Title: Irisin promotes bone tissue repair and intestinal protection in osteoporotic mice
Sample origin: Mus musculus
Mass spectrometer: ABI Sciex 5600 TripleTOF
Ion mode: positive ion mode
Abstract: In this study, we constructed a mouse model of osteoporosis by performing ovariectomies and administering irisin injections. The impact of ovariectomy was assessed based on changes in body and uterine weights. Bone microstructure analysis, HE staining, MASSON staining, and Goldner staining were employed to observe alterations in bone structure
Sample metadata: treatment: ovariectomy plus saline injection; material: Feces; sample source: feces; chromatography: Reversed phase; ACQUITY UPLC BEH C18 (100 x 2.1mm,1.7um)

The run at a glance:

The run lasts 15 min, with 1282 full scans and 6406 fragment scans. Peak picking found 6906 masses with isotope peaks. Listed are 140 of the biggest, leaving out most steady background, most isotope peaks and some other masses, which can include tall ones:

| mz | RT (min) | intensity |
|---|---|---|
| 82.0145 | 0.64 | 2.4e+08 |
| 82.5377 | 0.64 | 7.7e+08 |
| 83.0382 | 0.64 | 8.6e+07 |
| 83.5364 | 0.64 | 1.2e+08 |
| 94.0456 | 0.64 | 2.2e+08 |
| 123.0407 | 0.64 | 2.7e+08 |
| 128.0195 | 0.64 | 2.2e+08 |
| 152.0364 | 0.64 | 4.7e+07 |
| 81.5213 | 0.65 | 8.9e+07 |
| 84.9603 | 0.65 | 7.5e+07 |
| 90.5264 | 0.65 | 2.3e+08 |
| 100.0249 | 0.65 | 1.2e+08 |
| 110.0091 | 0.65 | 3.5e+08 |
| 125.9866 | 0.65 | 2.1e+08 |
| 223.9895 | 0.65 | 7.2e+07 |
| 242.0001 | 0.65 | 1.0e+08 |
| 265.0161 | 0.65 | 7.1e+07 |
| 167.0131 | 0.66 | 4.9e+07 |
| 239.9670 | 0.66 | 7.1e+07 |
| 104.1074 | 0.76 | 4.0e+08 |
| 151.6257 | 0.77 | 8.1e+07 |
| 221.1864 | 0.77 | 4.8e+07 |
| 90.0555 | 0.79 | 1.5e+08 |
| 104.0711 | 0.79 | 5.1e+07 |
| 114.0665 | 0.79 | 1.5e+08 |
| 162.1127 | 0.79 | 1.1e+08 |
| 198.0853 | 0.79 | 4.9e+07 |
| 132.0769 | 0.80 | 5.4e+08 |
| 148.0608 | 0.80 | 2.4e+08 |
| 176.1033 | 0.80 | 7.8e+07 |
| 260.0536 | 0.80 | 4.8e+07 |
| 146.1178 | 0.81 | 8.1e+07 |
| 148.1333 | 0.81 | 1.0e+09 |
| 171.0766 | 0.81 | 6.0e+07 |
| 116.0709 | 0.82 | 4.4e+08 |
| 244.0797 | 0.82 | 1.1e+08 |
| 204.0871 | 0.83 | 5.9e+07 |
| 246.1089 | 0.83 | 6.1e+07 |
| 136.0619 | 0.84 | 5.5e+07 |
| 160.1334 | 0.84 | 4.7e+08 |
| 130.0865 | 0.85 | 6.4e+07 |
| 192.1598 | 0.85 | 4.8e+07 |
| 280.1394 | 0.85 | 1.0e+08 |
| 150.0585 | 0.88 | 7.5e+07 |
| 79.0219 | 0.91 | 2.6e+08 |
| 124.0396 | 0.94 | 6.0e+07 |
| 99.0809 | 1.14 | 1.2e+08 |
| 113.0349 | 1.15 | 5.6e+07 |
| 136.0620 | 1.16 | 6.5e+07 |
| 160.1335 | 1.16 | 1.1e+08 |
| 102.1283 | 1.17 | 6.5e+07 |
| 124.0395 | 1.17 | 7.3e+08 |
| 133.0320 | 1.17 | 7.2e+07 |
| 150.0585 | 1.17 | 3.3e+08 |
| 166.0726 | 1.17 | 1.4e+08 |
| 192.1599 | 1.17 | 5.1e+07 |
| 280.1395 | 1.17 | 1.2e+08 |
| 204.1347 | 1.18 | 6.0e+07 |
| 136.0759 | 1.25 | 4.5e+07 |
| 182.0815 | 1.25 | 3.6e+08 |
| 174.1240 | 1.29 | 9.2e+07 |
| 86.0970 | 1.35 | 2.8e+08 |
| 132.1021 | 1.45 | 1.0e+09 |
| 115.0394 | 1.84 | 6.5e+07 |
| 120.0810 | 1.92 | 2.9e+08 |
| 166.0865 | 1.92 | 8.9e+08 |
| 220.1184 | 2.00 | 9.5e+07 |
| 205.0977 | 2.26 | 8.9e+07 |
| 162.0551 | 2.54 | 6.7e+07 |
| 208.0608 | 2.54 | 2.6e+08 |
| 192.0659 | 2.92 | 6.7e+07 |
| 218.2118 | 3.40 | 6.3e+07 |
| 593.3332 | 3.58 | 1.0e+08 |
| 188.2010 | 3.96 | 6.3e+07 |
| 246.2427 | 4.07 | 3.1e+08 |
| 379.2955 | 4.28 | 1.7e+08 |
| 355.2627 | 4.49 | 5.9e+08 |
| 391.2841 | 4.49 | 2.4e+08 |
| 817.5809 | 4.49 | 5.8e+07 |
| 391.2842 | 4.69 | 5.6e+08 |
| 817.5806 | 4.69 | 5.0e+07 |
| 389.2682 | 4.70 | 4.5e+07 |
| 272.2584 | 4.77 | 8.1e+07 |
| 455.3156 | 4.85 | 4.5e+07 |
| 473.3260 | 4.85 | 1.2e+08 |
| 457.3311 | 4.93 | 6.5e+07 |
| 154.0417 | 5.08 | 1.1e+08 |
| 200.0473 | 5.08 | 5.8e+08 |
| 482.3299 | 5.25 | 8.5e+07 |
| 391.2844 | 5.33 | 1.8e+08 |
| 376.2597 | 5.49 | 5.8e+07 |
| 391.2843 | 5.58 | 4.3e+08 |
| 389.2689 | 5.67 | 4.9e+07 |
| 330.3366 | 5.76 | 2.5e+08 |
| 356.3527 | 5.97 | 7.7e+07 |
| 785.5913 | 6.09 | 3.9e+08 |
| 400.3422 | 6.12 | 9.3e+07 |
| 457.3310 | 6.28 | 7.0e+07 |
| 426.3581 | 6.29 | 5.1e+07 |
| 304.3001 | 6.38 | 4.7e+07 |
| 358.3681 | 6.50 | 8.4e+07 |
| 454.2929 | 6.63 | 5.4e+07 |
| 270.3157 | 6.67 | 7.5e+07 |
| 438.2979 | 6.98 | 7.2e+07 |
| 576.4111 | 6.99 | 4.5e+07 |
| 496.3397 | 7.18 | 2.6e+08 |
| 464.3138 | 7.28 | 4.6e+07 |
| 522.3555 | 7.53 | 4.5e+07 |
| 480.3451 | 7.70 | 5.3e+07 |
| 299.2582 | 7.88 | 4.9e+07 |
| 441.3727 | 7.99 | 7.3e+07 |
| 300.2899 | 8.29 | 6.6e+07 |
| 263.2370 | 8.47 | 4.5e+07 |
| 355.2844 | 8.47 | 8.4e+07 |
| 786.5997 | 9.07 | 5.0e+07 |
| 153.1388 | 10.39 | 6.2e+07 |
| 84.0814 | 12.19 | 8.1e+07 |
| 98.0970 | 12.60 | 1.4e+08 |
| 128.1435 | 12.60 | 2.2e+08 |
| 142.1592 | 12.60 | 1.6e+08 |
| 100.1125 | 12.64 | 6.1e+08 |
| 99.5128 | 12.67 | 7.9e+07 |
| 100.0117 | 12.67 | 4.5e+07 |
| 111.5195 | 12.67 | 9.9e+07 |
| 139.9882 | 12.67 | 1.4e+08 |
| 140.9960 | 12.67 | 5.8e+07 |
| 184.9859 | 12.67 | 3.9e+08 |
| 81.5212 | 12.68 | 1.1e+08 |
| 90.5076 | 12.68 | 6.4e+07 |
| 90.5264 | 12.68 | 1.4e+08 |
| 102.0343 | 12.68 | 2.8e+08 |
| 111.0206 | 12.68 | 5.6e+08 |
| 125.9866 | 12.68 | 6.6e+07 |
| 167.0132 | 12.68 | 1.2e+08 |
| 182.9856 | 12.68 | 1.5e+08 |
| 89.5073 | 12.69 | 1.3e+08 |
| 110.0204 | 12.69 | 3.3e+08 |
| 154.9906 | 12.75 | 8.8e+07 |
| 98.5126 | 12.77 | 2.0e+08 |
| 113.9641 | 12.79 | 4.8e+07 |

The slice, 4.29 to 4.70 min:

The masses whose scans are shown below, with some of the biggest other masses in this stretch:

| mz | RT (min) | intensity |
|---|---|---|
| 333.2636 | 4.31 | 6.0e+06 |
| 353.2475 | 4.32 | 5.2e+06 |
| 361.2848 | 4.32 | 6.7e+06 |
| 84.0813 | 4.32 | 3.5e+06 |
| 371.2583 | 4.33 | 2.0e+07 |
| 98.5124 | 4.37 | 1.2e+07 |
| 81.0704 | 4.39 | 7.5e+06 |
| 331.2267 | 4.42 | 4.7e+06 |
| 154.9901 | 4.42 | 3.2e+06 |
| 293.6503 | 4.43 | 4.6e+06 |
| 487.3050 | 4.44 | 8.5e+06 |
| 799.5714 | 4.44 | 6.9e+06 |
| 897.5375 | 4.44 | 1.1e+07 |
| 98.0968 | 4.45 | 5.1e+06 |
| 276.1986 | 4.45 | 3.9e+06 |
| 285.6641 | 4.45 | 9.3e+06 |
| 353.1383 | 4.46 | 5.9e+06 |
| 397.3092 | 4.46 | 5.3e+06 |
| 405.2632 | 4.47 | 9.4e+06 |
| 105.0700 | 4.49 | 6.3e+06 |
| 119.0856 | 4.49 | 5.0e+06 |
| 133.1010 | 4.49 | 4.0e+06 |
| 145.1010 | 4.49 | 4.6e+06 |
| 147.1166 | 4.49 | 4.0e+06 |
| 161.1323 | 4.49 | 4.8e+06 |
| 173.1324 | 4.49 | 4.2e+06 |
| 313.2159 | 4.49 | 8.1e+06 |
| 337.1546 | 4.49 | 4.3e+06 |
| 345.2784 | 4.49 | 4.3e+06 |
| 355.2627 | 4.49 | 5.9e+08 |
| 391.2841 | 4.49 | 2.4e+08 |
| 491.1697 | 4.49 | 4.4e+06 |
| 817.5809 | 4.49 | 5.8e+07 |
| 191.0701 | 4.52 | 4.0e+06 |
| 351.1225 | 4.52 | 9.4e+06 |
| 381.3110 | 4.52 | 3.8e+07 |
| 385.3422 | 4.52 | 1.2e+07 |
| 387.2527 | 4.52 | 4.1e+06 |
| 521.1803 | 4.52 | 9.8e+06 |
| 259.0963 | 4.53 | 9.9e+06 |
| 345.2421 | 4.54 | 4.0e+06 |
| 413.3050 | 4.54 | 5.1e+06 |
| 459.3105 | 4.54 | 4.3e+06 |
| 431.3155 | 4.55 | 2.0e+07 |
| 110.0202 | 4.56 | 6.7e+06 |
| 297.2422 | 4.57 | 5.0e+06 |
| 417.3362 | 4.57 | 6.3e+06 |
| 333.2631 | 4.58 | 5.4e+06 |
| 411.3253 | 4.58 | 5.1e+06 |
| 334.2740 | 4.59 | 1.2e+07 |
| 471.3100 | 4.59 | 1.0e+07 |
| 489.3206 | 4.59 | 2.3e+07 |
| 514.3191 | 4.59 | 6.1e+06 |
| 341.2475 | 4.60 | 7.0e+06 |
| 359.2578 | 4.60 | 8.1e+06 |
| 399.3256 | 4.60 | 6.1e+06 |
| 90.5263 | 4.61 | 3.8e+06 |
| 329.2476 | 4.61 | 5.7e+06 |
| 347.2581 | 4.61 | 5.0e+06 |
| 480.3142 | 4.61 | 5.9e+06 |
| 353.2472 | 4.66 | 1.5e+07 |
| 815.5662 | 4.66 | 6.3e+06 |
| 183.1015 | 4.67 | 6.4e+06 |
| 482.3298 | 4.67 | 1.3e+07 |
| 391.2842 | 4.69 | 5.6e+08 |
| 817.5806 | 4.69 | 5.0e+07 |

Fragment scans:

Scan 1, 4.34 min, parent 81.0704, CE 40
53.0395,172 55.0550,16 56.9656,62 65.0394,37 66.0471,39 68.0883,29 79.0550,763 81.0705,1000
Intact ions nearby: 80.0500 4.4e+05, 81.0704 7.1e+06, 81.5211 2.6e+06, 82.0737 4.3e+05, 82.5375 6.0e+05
Ion formula C6H9+; adduct and structure open.

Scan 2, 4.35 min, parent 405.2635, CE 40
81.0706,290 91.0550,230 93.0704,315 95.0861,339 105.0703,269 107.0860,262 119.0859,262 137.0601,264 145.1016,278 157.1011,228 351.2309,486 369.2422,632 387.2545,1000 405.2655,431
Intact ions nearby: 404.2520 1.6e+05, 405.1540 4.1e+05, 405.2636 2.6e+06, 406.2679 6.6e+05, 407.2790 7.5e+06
Ion C24H37O5+, likely [M+H]+ of C24H36O5; structure open. Estimated probability 0.85.
Peaks: 81.0706 C6H9+; 91.0550 C7H7+; 93.0704 C7H9+; 95.0861 C7H11+; 105.0703 C8H9+; 107.0860 C8H11+; 119.0859 C9H11+; 137.0601 C8H9O2+; 145.1016 C11H13+; 157.1011 C12H13+; 369.2422 C24H33O3+ (2 H2O lost); 387.2545 C24H35O4+ (H2O lost); 405.2655 C24H37O5+ (precursor)

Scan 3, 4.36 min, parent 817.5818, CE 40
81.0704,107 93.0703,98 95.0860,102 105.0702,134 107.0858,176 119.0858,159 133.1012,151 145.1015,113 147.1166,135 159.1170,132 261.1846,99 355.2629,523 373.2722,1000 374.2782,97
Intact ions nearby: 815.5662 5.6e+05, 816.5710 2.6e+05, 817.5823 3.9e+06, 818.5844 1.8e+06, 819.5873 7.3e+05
Ion formula C48H81O10+; adduct and structure open. Estimated probability 1.00.
Peaks: 81.0704 C6H9+; 93.0703 C7H9+; 95.0860 C7H11+; 105.0702 C8H9+; 107.0858 C8H11+; 119.0858 C9H11+; 133.1012 C10H13+; 145.1015 C11H13+; 147.1166 C11H15+; 159.1170 C12H15+; 355.2629 C24H35O2+

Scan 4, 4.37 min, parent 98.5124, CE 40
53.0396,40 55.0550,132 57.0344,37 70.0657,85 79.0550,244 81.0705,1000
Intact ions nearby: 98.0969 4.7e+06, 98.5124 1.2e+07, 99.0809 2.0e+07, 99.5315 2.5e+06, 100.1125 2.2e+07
Unassigned. The spectrum may be mixed.

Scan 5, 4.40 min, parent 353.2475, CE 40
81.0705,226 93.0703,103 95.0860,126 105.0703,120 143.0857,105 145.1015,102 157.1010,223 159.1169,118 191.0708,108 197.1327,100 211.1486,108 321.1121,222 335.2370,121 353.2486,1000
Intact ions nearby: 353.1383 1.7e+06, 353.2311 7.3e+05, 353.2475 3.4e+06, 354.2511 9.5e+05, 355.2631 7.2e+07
Tentative composition C24H33O2+. May be an in-source fragment. Estimated probability 0.81.
Peaks: 81.0705 C6H9+; 93.0703 C7H9+; 95.0860 C7H11+; 105.0703 C8H9+; 143.0857 C11H11+; 145.1015 C11H13+; 157.1010 C12H13+; 159.1169 C12H15+; 197.1327 C15H17+; 211.1486 C16H19+; 335.2370 C24H31O+ (H2O lost); 353.2486 C24H33O2+ (precursor)

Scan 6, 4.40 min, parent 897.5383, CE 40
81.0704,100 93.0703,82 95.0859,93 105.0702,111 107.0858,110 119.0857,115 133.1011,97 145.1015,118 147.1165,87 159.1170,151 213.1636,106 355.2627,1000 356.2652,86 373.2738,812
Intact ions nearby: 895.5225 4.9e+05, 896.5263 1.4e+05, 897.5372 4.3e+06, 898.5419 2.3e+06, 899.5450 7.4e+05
Fragments with one fitting formula: 159.1170 C12H15+, 145.1015 C11H13+, 133.1011 C10H13+, 119.0857 C9H11+, 107.0858 C8H11+, 105.0702 C8H9+, 95.0859 C7H11+, 93.0703 C7H9+, 81.0704 C6H9+.

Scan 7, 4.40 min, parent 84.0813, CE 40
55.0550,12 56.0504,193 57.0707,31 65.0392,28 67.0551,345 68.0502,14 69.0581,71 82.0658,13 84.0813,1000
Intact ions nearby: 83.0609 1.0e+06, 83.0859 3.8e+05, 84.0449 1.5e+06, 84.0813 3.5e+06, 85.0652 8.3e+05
Ion C5H10N+, likely [M+H]+ of C5H9N; structure open. Estimated probability 0.83.
Peaks: 56.0504 C3H6N+ (C2H4 lost); 57.0707 C4H9+ (HCN lost); 67.0551 C5H7+ (NH3 lost); 84.0813 C5H10N+ (precursor)

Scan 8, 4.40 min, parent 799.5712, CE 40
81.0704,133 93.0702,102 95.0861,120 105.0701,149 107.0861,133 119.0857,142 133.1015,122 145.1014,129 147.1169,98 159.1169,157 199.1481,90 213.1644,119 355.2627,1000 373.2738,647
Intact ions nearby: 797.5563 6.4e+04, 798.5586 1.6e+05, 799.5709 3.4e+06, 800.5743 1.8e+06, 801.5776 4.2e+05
Tentative composition C48H79O9+. Another ion of the same compound would help confirm this. Estimated probability 0.73.
Peaks: 81.0704 C6H9+; 93.0702 C7H9+; 95.0861 C7H11+; 105.0701 C8H9+; 107.0861 C8H11+; 119.0857 C9H11+; 133.1015 C10H13+; 145.1014 C11H13+; 147.1169 C11H15+; 159.1169 C12H15+; 199.1481 C15H19+; 213.1644 C16H21+; 373.2738 C24H37O3+

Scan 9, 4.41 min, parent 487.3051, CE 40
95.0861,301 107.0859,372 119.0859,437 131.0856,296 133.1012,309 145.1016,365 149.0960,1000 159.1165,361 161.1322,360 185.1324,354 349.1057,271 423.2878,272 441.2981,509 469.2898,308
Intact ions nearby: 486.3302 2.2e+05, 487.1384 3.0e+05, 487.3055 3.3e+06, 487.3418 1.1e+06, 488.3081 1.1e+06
Tentative composition C29H43O6+. Estimated probability 0.54.
Peaks: 95.0861 C7H11+; 107.0859 C8H11+; 119.0859 C9H11+; 131.0856 C10H11+; 133.1012 C10H13+; 145.1016 C11H13+; 149.0960 C10H13O+; 159.1165 C12H15+; 161.1322 C12H17+; 185.1324 C14H17+

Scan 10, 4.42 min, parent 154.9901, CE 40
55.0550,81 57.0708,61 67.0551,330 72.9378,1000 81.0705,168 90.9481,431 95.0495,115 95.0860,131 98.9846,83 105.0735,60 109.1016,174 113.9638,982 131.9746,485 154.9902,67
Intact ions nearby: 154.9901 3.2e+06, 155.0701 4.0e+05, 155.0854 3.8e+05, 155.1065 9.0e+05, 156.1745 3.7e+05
Probably not a sample metabolite as such: iron adduct ion, FeC4H7N2O+. Estimated probability 0.95.

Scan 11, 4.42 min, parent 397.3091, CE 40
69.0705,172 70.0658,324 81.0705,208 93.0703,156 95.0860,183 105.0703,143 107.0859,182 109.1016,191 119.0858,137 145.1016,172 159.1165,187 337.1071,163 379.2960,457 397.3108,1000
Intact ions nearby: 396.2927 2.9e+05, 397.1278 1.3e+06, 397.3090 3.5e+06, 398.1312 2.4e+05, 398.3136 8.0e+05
Fragments with one fitting formula: 145.1016 C11H13+, 119.0858 C9H11+, 109.1016 C8H13+, 107.0859 C8H11+, 105.0703 C8H9+, 95.0860 C7H11+, 93.0703 C7H9+, 81.0705 C6H9+, 70.0658 C4H8N+, 69.0705 C5H9+. Commonly read as 70.0658 (proline immonium), though other structures fit.

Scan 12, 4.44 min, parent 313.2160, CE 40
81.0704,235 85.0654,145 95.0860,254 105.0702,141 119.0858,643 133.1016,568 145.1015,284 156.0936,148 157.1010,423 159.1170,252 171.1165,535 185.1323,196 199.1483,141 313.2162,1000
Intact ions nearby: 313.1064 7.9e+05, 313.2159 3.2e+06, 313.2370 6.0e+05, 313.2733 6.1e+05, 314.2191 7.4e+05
Tentative composition C21H29O2+. Estimated probability 0.81.
Peaks: 81.0704 C6H9+; 85.0654 C5H9O+; 95.0860 C7H11+; 105.0702 C8H9+; 119.0858 C9H11+; 133.1016 C10H13+; 145.1015 C11H13+; 156.0936 C12H12+•; 157.1010 C12H13+; 159.1170 C12H15+; 171.1165 C13H15+; 185.1323 C14H17+; 199.1483 C15H19+; 313.2162 C21H29O2+ (precursor)

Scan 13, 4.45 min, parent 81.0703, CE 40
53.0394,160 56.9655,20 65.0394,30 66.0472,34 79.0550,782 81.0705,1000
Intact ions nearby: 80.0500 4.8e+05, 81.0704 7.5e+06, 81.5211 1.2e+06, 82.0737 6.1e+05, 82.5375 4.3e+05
Ion formula C6H9+; adduct and structure open. May be an in-source fragment.

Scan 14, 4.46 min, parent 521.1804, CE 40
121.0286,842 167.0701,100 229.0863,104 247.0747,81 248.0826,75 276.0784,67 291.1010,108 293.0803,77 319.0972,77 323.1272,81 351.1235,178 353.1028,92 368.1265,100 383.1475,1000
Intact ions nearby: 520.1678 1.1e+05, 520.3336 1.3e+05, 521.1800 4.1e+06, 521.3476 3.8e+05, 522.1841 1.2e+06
Ion formula C29H29O9+; adduct and structure open. Estimated probability 0.93.
Peaks: 121.0286 C7H5O2+; 167.0701 C9H11O3+; 229.0863 C14H13O3+; 319.0972 C20H15O4+; 351.1235 C21H19O5+; 353.1028 C20H17O6+

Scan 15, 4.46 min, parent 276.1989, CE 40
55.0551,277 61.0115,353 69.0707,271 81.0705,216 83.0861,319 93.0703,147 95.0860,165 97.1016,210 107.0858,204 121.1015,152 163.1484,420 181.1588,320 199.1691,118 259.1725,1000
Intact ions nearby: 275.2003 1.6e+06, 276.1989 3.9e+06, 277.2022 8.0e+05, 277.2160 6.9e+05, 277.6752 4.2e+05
Formula candidates: C14H30NO2S+, score 0.73. Top candidate: [M+H]+ of C14H29NO2S. Under C14H30NO2S+: assigned ions: 259.1725 C14H27O2S+, 199.1691 C12H23O2+, 181.1588 C12H21O+, 163.1484 C12H19+, 121.1015 C9H13+, 107.0858 C8H11+, 97.1016 C7H13+, 95.0860 C7H11+, 93.0703 C7H9+, 83.0861 C6H11+, 81.0705 C6H9+, 69.0707 C5H9+, 61.0115 C2H5S+, 55.0551 C4H7+. Neutral losses: NH3 to 259.1725.

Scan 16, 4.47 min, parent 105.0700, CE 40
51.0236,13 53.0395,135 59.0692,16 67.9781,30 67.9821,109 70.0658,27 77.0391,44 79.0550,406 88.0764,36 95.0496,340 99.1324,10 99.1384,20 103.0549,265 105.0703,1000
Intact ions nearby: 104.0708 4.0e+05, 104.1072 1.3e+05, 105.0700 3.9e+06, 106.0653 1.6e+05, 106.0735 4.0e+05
Comes out with scan 3, whose fragments include this mass, so it may be a piece formed before the scan. Going by this scan only: Ion formula C8H9+; adduct and structure open.

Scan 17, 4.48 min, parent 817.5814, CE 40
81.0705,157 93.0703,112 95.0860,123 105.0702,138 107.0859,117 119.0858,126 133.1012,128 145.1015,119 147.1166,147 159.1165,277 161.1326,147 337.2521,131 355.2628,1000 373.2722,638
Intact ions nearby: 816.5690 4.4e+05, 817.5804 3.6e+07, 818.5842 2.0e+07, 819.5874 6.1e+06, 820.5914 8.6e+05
Ion formula C48H81O10+; adduct and structure open. Estimated probability 1.00.
Peaks: 81.0705 C6H9+; 93.0703 C7H9+; 95.0860 C7H11+; 105.0702 C8H9+; 107.0859 C8H11+; 119.0858 C9H11+; 133.1012 C10H13+; 145.1015 C11H13+; 147.1166 C11H15+; 159.1165 C12H15+; 161.1326 C12H17+

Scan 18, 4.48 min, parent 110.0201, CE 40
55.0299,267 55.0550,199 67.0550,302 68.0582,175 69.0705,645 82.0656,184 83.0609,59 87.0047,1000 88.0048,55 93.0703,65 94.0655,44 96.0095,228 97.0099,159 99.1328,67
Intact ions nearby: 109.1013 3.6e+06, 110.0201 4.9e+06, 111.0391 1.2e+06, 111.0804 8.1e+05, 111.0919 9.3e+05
Not annotated.

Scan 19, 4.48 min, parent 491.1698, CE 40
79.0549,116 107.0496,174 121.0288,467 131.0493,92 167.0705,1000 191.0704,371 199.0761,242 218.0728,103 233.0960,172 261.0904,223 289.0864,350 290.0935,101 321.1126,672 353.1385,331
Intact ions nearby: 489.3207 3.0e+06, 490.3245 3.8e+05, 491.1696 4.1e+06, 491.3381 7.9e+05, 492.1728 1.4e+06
Ion C28H27O8+, likely [M+H]+ of C28H26O8; structure open. Estimated probability 0.72.
Peaks: 79.0549 C6H7+; 107.0496 C7H7O+; 121.0288 C7H5O2+; 131.0493 C9H7O+; 167.0705 C9H11O3+; 191.0704 C11H11O3+; 199.0761 C13H11O2+; 218.0728 C16H10O+•; 233.0960 C17H13O+; 289.0864 C19H13O3+; 290.0935 C19H14O3+•; 321.1126 C20H17O4+; 353.1385 C21H21O5+

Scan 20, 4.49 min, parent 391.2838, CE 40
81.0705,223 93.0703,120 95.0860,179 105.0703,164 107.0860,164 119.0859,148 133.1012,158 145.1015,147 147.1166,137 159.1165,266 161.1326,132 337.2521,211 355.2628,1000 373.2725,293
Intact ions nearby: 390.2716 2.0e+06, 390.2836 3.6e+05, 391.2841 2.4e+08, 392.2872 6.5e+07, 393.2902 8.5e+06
Ion C24H39O4+, likely [M+H]+ of C24H38O4; structure open. Estimated probability 0.80.
Peaks: 81.0705 C6H9+; 93.0703 C7H9+; 95.0860 C7H11+; 105.0703 C8H9+; 107.0860 C8H11+; 119.0859 C9H11+; 133.1012 C10H13+; 145.1015 C11H13+; 147.1166 C11H15+; 159.1165 C12H15+; 161.1326 C12H17+
Possible structures for C24H38O4 [M+H]+ (probability): CC(CCC(=O)O)C1CCC2C3CC(=O)C4CC(O)CCC4(C)C3CCC12C 9%; 3beta,7beta-Dihydroxychol-5-en-24-oic Acid, CC(CCC(=O)O)C1CCC2C3C(O)C=C4CC(O)CCC4(C)C3CCC12C 5%; not listed 86%

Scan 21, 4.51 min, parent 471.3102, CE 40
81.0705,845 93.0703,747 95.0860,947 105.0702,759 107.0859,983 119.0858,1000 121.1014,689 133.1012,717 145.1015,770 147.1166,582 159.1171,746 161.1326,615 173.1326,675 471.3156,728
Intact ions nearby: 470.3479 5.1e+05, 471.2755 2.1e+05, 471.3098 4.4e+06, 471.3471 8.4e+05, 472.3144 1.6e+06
Fragments with one fitting formula: 173.1326 C13H17+, 161.1326 C12H17+, 159.1171 C12H15+, 145.1015 C11H13+, 133.1012 C10H13+, 121.1014 C9H13+, 119.0858 C9H11+, 107.0859 C8H11+, 105.0702 C8H9+, 95.0860 C7H11+, 93.0703 C7H9+, 81.0705 C6H9+.

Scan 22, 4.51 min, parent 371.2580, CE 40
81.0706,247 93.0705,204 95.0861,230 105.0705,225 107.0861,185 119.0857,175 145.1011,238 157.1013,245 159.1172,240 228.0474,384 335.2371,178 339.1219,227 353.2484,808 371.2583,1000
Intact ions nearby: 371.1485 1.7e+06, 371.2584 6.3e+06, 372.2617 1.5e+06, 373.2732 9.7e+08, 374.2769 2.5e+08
Ion C24H35O3+, likely [M+H-2H2O]+ of C24H38O5; structure open. Estimated probability 0.89. Class: Steroids and steroid derivatives.
Peaks: 81.0706 C6H9+; 93.0705 C7H9+; 95.0861 C7H11+; 105.0705 C8H9+; 107.0861 C8H11+; 119.0857 C9H11+; 145.1011 C11H13+; 157.1013 C12H13+; 159.1172 C12H15+; 335.2371 C24H31O+ (2 H2O lost); 353.2484 C24H33O2+ (H2O lost); 371.2583 C24H35O3+ (precursor)
Possible structures for C24H38O5 [M+H-2H2O]+ (probability): CC(CCC(=O)O)C1CCC2C3=C(CC(O)C21C)C1(C)CCC(O)CC1CC3O 10%; not listed 90%

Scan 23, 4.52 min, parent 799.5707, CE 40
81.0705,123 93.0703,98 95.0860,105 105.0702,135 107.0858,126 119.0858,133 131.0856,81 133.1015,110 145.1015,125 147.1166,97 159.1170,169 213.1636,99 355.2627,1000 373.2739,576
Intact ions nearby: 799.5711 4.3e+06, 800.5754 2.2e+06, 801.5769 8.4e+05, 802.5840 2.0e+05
Fragments with one fitting formula: 159.1170 C12H15+, 145.1015 C11H13+, 133.1015 C10H13+, 131.0856 C10H11+, 119.0858 C9H11+, 107.0858 C8H11+, 105.0702 C8H9+, 95.0860 C7H11+, 93.0703 C7H9+, 81.0705 C6H9+.

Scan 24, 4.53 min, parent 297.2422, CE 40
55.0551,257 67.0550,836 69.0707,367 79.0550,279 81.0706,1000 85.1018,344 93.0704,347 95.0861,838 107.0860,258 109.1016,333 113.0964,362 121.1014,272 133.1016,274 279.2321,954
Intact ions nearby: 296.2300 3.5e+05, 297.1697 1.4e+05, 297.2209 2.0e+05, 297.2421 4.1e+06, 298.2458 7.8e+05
Tentatively the lipid FA 18:1;O2 (C18H34O4, [M+H-H2O]+). Estimated probability 0.54.
Peaks: 55.0551 C4H7+; 67.0550 C5H7+; 69.0707 C5H9+; 79.0550 C6H7+; 81.0706 C6H9+; 85.1018 C6H13+; 93.0704 C7H9+; 95.0861 C7H11+; 107.0860 C8H11+; 109.1016 C8H13+; 113.0964 C7H13O+; 121.1014 C9H13+; 133.1016 C10H13+; 279.2321 C18H31O2+ (H2O lost)

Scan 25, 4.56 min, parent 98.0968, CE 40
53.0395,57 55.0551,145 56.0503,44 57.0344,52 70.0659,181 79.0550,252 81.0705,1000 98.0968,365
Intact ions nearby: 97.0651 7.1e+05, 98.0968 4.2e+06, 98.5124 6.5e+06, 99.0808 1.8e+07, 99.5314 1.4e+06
Ion C6H12N+, likely [M+H]+ of C6H11N; structure open. Estimated probability 0.71. The spectrum may be mixed.
Peaks: 53.0395 C4H5+ (C2H7N lost); 55.0551 C4H7+ (C2H5N lost); 56.0503 C3H6N+ (C3H6 lost); 70.0659 C4H8N+ (C2H4 lost); 81.0705 C6H9+ (NH3 lost); 98.0968 C6H12N+ (precursor)

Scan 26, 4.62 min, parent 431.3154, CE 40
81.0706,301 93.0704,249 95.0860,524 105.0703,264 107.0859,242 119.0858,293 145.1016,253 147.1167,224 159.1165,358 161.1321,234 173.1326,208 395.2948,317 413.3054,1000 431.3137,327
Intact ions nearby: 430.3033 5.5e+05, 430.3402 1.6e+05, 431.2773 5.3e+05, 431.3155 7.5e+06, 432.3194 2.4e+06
[M+H-2H2O]+ of C27H46O6; probably CC(CCCC(CO)C(=O)O)C1CCC2C3C(O)CC4CC(O)CCC4(C)C3CC(O)C12C or a near isomer. Estimated probability 0.89. Class: Steroids and steroid derivatives.
Peaks: 81.0706 C6H9+; 93.0704 C7H9+; 95.0860 C7H11+; 105.0703 C8H9+; 107.0859 C8H11+; 119.0858 C9H11+; 145.1016 C11H13+; 147.1167 C11H15+; 159.1165 C12H15+; 161.1321 C12H17+; 173.1326 C13H17+; 395.2948 C27H39O2+ (2 H2O lost); 413.3054 C27H41O3+ (H2O lost); 431.3137 C27H43O4+ (precursor)
Possible structures for C27H46O6 [M+H-2H2O]+ (probability): CC(CCCC(CO)C(=O)O)C1CCC2C3C(O)CC4CC(O)CCC4(C)C3CC(O)C12C 32%; CC(CCC(O)C(C)C(=O)O)C1CCC2C3C(O)CC4CC(O)CCC4(C)C3CC(O)C12C 7%; CC(CC(O)CC(C)C1CCC2C3C(O)CC4CC(O)CCC4(C)C3CC(O)C12C)C(=O)O 4%; not listed 57%

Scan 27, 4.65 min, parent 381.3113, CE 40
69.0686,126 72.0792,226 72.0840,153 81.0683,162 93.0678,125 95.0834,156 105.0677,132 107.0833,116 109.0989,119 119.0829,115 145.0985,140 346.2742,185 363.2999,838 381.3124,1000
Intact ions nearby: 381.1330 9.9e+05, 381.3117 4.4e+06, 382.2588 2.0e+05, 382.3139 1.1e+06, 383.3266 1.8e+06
Tentative composition C22H41N2O3+. Another ion of the same compound would help confirm this.

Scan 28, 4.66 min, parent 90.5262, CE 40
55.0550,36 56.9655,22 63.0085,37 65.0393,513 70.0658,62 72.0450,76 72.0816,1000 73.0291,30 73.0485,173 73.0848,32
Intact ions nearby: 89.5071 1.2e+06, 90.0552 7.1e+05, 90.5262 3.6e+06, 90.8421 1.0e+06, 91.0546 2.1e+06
Unassigned. The spectrum may be mixed.

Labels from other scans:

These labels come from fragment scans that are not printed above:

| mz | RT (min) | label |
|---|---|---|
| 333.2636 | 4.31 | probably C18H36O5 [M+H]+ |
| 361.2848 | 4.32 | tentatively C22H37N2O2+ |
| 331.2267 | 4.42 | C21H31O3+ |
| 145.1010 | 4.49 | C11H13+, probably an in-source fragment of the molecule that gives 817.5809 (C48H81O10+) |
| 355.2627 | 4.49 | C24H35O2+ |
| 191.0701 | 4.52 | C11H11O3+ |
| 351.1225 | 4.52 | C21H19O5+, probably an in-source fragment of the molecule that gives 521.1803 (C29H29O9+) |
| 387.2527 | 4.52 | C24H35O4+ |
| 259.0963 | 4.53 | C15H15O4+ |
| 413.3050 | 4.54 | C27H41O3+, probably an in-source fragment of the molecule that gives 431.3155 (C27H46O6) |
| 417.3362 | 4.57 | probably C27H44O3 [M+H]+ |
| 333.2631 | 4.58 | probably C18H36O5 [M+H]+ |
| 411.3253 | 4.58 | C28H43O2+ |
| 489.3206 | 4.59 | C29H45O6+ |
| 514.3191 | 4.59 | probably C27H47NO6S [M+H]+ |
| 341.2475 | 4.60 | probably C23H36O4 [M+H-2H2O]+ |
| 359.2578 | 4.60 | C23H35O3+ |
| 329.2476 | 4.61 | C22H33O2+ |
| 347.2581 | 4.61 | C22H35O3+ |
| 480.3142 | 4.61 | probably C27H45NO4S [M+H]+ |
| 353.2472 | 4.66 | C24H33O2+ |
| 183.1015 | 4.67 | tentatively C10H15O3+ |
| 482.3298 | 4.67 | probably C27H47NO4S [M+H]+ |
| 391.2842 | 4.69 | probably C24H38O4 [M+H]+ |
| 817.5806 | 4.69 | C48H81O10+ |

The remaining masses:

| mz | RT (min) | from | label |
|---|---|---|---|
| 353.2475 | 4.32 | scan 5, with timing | C24H33O2+, probably an in-source fragment of the molecule that gives 371.2583 (C24H38O5) |
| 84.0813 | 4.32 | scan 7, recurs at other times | probably C5H9N [M+H]+ (perhaps background, or a peak's tail) |
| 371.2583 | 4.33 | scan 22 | probably C24H38O5 [M+H-2H2O]+ |
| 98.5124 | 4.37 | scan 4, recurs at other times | no label (perhaps background, or a peak's tail) |
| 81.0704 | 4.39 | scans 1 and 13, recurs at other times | probably C6H9+ (perhaps background, or a peak's tail) |
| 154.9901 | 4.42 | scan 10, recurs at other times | probably an iron adduct ion (perhaps background, or a peak's tail) |
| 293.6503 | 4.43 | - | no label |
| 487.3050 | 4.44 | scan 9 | tentatively C29H43O6+ |
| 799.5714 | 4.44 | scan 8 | tentatively C48H79O9+ |
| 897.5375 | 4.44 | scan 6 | no label |
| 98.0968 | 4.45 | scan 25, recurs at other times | probably C6H11N [M+H]+ (the spectrum may be mixed) (perhaps background, or a peak's tail) |
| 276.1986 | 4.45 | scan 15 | no label |
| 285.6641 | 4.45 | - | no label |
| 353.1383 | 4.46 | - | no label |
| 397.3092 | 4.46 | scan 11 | no label |
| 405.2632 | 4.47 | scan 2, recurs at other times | probably C24H36O5 [M+H]+ (perhaps background, or a peak's tail) |
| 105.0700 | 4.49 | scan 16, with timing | C8H9+, probably an in-source fragment of the molecule that gives 817.5809 (C48H81O10+) |
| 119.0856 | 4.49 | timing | probably an in-source fragment of the molecule that gives 817.5809 (C48H81O10+) |
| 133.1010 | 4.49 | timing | probably an in-source fragment of the molecule that gives 817.5809 (C48H81O10+) |
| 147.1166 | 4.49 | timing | probably an in-source fragment of the molecule that gives 817.5809 (C48H81O10+) |
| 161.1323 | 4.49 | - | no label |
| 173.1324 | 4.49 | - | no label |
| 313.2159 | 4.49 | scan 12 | tentatively C21H29O2+ |
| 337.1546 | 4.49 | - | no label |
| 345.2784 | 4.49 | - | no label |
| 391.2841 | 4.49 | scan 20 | probably C24H38O4 [M+H]+ |
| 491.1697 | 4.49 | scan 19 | probably C28H26O8 [M+H]+ |
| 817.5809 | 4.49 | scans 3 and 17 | C48H81O10+ |
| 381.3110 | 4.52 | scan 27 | tentatively C22H41N2O3+ |
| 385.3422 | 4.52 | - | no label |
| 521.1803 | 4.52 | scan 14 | C29H29O9+ |
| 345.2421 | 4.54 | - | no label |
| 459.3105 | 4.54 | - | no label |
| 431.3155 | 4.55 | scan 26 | likely CC(CCCC(CO)C(=O)O)C1CCC2C3C(O)CC4CC(O)CCC4(C)C3CC(O)C12C or an isomer, C27H46O6 [M+H-2H2O]+ |
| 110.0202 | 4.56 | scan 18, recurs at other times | no label (perhaps background, or a peak's tail) |
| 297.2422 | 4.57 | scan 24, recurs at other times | tentatively FA 18:1;O2, C18H34O4 [M+H-H2O]+ (perhaps background, or a peak's tail) |
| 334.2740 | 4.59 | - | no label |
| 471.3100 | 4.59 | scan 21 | no label |
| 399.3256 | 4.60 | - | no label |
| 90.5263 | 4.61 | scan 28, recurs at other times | no label (perhaps background, or a peak's tail) |
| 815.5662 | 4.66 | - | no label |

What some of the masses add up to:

- At 4.33 min, 2 masses probably come from one molecule, C24H38O5: 371.2583 [M+H-2H2O]+ and 353.2475 fragment.
- At 4.55 min, 2 masses probably come from one molecule, likely CC(CCCC(CO)C(=O)O)C1CCC2C3C(O)CC4CC(O)CCC4(C)C3CC(O)C12C or an isomer (C27H46O6): 431.3155 [M+H-2H2O]+ and 413.3050 fragment.